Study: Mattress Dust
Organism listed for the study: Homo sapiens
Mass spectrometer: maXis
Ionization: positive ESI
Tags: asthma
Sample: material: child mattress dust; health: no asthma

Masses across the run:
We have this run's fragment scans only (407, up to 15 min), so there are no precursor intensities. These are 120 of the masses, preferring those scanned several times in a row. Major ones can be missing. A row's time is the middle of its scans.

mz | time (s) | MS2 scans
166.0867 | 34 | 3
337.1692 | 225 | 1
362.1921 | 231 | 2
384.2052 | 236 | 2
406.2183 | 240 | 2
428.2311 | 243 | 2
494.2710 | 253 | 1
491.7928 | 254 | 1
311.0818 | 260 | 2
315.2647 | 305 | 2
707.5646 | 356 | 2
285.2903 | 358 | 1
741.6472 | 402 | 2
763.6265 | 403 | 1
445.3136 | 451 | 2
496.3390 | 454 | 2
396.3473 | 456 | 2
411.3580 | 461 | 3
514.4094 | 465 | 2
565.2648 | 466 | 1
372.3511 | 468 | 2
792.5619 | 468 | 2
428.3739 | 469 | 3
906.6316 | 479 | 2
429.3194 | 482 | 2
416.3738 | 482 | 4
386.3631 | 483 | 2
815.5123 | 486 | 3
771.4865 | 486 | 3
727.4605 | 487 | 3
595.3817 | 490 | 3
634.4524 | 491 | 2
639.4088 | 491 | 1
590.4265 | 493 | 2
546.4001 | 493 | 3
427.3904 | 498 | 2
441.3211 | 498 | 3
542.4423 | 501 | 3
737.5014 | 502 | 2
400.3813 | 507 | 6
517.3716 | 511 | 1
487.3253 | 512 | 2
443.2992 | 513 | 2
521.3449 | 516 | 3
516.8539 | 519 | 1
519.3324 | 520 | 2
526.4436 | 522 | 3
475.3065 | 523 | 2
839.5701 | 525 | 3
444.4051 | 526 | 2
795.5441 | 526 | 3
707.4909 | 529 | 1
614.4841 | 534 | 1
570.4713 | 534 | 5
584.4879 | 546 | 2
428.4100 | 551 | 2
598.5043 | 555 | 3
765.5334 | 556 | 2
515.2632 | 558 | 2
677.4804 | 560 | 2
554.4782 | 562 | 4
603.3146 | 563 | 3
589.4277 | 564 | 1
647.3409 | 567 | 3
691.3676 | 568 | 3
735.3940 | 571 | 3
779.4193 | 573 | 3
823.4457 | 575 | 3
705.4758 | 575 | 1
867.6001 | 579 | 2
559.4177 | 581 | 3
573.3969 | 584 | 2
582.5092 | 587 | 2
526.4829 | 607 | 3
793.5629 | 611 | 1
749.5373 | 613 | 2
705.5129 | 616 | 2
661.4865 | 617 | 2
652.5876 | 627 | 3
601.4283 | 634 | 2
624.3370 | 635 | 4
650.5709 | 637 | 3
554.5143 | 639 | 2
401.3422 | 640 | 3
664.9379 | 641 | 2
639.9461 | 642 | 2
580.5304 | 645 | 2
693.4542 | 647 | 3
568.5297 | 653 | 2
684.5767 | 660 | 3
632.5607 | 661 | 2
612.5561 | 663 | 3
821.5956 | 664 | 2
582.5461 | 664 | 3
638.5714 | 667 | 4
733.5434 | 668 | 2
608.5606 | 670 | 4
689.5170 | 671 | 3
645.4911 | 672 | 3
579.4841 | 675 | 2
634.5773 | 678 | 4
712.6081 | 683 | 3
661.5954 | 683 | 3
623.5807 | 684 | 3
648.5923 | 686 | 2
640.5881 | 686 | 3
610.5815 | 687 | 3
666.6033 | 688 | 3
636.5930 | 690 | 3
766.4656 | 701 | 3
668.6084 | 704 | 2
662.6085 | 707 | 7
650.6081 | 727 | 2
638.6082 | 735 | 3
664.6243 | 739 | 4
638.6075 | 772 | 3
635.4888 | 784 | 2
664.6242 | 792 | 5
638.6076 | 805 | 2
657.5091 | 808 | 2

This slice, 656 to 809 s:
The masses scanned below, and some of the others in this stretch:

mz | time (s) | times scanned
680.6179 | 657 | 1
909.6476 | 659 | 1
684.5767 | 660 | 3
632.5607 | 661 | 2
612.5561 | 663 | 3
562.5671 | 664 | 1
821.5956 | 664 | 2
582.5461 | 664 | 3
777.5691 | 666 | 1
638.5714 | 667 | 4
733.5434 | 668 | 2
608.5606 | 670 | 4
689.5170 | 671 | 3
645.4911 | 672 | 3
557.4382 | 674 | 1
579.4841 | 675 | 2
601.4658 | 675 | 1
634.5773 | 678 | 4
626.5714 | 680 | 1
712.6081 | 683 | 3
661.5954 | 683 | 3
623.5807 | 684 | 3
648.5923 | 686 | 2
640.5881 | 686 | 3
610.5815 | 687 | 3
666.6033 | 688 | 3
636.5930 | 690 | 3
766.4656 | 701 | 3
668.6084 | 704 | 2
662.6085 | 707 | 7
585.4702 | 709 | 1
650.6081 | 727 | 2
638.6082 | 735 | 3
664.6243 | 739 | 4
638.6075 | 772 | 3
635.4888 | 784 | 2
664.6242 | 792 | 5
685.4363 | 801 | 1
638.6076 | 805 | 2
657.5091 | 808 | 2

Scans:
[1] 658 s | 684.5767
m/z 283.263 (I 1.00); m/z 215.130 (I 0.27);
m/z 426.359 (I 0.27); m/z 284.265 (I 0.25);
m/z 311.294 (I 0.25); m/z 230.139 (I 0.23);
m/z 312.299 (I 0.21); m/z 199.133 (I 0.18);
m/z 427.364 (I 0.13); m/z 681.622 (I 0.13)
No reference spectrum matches. Candidate ion formulas, none certain: C40H78NO7+, score 0.53. The first would be C40H77NO7 as [M+H]+. If C40H78NO7+: fragments: 426.359 C25H48NO4+, 311.294 C20H39O2+, 283.263 C18H35O2+, 230.139 C11H20NO4+, 215.130 C11H19O4+, 199.133 C11H19O3+.

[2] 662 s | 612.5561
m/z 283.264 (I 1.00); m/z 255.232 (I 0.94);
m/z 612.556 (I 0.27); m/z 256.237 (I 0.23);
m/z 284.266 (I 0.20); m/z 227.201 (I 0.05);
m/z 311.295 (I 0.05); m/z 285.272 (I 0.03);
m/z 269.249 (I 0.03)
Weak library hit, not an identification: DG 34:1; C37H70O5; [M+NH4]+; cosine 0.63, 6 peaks. No confident formula.

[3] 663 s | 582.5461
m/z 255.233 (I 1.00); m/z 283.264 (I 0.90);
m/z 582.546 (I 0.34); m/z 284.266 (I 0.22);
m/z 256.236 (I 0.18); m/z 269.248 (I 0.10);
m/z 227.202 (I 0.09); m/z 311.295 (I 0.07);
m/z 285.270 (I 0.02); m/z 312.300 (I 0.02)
Ion formula probably C36H72NO4+. (p = 0.82). Class: Fatty Acyls.
Annotated peaks:
  582.546 C36H72NO4+ (precursor)
  311.295 C20H39O2+
  283.264 C18H35O2+
  269.248 C17H33O2+
  255.233 C16H31O2+
  227.202 C14H27O2+

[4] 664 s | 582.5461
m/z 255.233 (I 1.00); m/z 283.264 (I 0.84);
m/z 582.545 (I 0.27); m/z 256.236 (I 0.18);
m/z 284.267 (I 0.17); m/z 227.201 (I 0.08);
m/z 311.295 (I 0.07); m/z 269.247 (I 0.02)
Ion formula probably C36H72NO4+. (p = 0.82). Class: Fatty Acyls.
Annotated peaks:
  582.545 C36H72NO4+ (precursor)
  311.295 C20H39O2+
  283.264 C18H35O2+
  255.233 C16H31O2+
  227.201 C14H27O2+

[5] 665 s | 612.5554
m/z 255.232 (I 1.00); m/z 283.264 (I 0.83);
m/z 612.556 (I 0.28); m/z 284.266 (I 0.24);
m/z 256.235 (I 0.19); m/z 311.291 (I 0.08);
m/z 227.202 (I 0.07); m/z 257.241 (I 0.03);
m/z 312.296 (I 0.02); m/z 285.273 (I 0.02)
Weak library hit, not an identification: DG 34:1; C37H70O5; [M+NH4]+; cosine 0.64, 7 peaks. No confident formula.

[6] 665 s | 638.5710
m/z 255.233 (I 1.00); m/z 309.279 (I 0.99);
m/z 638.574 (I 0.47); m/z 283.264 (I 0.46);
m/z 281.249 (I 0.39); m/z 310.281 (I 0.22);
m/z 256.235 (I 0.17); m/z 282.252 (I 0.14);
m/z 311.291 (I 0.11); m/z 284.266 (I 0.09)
Likely formula C39H76NO5 ([M]+, ion C39H76NO5+). (p = 0.76).
Annotated peaks:
  638.574 C39H76NO5+ (precursor)
  311.291 C20H39O2+
  309.279 C20H37O2+
  283.264 C18H35O2+
  281.249 C18H33O2+
  255.233 C16H31O2+
Structure candidates for C39H76NO5 [M]+, most likely first:
  CCCCCCCCC=CCCCCCCCC(=O)OCC[N+](C)(CCO)CCOC(=O)CCCCCCCCCCCCC (in silico) 0.15
  something else 0.85

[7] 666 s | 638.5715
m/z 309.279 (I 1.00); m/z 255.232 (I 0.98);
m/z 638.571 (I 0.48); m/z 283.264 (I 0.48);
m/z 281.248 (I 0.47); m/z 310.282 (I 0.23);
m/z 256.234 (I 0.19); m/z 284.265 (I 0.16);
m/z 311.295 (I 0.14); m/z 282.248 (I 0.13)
Likely formula C39H76NO5 ([M]+, ion C39H76NO5+). (p = 0.76).
Annotated peaks:
  638.571 C39H76NO5+ (precursor)
  311.295 C20H39O2+
  309.279 C20H37O2+
  283.264 C18H35O2+
  281.248 C18H33O2+
  255.232 C16H31O2+
Structure candidates for C39H76NO5 [M]+, most likely first:
  CCCCCCCCC=CCCCCCCCC(=O)OCC[N+](C)(CCO)CCOC(=O)CCCCCCCCCCCCC (in silico) 0.15
  something else 0.85

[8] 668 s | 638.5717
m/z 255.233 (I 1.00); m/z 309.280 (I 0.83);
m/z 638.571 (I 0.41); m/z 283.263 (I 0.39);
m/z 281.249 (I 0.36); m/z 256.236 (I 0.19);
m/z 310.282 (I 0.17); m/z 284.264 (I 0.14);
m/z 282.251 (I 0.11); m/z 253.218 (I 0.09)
Likely formula C39H76NO5 ([M]+, ion C39H76NO5+). (p = 0.76).
Annotated peaks:
  638.571 C39H76NO5+ (precursor)
  309.280 C20H37O2+
  283.263 C18H35O2+
  281.249 C18H33O2+
  255.233 C16H31O2+
  253.218 C16H29O2+
Structure candidates for C39H76NO5 [M]+, most likely first:
  CCCCCCCCC=CCCCCCCCC(=O)OCC[N+](C)(CCO)CCOC(=O)CCCCCCCCCCCCC (in silico) 0.15
  something else 0.85

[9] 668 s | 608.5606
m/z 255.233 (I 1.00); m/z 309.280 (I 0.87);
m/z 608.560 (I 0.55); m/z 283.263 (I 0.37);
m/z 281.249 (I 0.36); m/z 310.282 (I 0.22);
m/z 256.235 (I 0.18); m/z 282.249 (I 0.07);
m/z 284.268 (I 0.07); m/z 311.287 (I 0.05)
Ion formula probably C38H74NO4+. (p = 0.76).
Annotated peaks:
  608.560 C38H74NO4+ (precursor)
  309.280 C20H37O2+
  283.263 C18H35O2+
  281.249 C18H33O2+
  255.233 C16H31O2+
Structure candidates for C38H74NO4 [M]+, most likely first:
  CCCCCCCCC=CCCCCCCCC(=O)OCC[N+](C)(C)CCOC(=O)CCCCCCCCCCCCC (in silico) 0.20
  something else 0.80

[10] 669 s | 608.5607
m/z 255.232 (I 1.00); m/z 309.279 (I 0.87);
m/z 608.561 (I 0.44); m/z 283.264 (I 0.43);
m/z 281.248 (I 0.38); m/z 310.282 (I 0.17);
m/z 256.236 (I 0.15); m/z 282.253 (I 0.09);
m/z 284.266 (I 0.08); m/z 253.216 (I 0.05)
Ion formula probably C38H74NO4+. (p = 0.76).
Annotated peaks:
  608.561 C38H74NO4+ (precursor)
  309.279 C20H37O2+
  283.264 C18H35O2+
  281.248 C18H33O2+
  255.232 C16H31O2+
  253.216 C16H29O2+
Structure candidates for C38H74NO4 [M]+, most likely first:
  CCCCCCCCC=CCCCCCCCC(=O)OCC[N+](C)(C)CCOC(=O)CCCCCCCCCCCCC (in silico) 0.20
  something else 0.80

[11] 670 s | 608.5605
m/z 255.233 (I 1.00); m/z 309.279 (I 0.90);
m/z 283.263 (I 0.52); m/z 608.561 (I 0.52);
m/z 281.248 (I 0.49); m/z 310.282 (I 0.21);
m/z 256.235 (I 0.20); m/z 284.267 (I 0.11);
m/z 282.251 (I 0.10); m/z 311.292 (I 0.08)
Ion formula probably C38H74NO4+. (p = 0.76).
Annotated peaks:
  608.561 C38H74NO4+ (precursor)
  311.292 C20H39O2+
  309.279 C20H37O2+
  283.263 C18H35O2+
  281.248 C18H33O2+
  255.233 C16H31O2+
Structure candidates for C38H74NO4 [M]+, most likely first:
  CCCCCCCCC=CCCCCCCCC(=O)OCC[N+](C)(C)CCOC(=O)CCCCCCCCCCCCC (in silico) 0.20
  something else 0.80

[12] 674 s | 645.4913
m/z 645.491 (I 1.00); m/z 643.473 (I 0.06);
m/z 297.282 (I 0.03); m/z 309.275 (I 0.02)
Ion formula probably C34H70NaO9+. This ion alone may not settle the call.

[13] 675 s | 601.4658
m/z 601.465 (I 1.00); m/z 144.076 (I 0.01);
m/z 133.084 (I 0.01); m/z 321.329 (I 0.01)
Likely formula C32H66O8 ([M+Na]+, ion C32H66NaO8+). This ion alone may not settle the call. (p = 0.92)

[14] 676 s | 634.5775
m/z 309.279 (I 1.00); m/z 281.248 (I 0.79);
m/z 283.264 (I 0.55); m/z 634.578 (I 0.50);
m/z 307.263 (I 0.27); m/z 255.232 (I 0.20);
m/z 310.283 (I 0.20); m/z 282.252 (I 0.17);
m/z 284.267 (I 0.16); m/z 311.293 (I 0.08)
Ion formula probably C40H76NO4+. (p = 0.80).
Annotated peaks:
  634.578 C40H76NO4+ (precursor)
  311.293 C20H39O2+
  309.279 C20H37O2+
  307.263 C20H35O2+
  283.264 C18H35O2+
  281.248 C18H33O2+
  255.232 C16H31O2+

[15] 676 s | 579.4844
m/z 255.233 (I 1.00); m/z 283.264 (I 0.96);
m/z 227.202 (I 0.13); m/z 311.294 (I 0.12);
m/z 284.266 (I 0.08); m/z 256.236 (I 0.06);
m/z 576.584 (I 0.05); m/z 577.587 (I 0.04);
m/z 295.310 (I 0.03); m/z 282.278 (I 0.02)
Elutes with scan 13, and the two masses fit one molecule, C32H66O8, as [M+Na]+ there and [M+H]+ here. So this ion is probably C32H67O8+.
Annotated peaks:
  311.294 C20H39O2+
  283.264 C18H35O2+
  255.233 C16H31O2+
  227.202 C14H27O2+

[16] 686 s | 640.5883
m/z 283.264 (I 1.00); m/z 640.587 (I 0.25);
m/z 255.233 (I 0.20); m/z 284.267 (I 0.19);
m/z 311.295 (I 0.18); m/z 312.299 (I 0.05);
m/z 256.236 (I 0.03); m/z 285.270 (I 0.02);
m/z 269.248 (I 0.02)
Ion formula probably C39H78NO5+.
Annotated peaks:
  311.295 C20H39O2+
  283.264 C18H35O2+
  255.233 C16H31O2+

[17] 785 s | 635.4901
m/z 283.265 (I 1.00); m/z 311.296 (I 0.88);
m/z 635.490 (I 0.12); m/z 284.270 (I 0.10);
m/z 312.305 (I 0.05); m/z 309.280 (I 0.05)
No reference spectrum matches. Candidate ion formulas, none certain: C38H67O7+, score 0.24.

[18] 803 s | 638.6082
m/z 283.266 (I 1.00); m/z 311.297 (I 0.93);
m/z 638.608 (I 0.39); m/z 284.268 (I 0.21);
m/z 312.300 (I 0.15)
Ion formula probably C40H80NO4+. (p = 0.85).
Annotated peaks:
  638.608 C40H80NO4+ (precursor)
  311.297 C20H39O2+
  283.266 C18H35O2+

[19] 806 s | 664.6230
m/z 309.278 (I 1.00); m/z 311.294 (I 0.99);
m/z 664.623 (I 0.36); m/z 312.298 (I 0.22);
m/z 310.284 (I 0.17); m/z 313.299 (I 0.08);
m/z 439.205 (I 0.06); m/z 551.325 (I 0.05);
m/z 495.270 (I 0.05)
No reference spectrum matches. Candidate ion formulas, none certain: C42H82NO4+, score 0.54. If C42H82NO4+: fragment formulas: 311.294 C20H39O2+, 309.278 C20H37O2+.

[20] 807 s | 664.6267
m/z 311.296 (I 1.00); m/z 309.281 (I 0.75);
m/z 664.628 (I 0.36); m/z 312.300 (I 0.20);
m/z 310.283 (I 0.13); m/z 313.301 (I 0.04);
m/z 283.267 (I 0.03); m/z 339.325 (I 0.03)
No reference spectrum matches. Candidate ion formulas, none certain: C42H82NO4+, score 0.55. If C42H82NO4+: fragment formulas: 311.296 C20H39O2+, 309.281 C20H37O2+.

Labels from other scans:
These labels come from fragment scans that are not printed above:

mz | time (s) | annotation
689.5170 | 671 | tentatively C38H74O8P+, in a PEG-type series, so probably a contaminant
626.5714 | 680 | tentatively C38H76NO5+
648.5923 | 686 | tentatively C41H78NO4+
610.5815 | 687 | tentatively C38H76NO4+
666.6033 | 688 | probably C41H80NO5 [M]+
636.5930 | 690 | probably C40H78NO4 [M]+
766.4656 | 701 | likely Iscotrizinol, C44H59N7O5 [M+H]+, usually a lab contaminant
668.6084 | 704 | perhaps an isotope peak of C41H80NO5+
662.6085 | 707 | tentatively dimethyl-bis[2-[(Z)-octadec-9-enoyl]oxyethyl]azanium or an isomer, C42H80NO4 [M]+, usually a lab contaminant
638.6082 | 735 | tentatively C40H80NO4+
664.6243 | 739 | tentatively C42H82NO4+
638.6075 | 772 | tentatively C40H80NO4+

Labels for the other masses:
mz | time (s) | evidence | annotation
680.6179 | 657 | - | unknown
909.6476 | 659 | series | likely a PEG-type polymer or detergent, in a series with steps of C2H4O
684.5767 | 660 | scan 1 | unknown
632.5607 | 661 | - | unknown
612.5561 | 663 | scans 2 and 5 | unknown
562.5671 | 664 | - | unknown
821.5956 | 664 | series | likely a PEG-type polymer or detergent, in a series with steps of C2H4O
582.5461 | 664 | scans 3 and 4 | tentatively C36H72NO4+
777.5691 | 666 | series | likely a PEG-type polymer or detergent, in a series with steps of C2H4O
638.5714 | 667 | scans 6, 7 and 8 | probably C39H76NO5 [M]+
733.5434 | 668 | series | likely a PEG-type polymer or detergent, in a series with steps of C2H4O
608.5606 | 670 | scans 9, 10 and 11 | tentatively C38H74NO4+
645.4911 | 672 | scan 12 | tentatively C34H70NaO9+, in a PEG-type series, so probably a contaminant
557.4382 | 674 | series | likely a PEG-type polymer or detergent, in a series with steps of C2H4O
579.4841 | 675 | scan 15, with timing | probably [M+H]+ of the molecule that gives 601.4658 (C32H66O8), in a PEG-type series, so probably a contaminant
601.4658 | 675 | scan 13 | probably C32H66O8 [M+Na]+, in a PEG-type series, so probably a contaminant
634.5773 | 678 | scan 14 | tentatively C40H76NO4+
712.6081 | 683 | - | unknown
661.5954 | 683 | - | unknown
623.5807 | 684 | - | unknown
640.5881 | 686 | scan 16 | tentatively C39H78NO5+
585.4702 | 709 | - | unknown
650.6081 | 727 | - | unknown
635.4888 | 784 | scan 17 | unknown
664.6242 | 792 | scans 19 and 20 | unknown
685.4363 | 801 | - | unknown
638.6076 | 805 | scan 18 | tentatively C40H80NO4+
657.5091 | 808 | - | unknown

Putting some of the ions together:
- At 675 s, 2 masses probably come from one molecule, C32H66O8, in a PEG-type series, so probably a contaminant: 601.4658 [M+Na]+ and 579.4841 [M+H]+.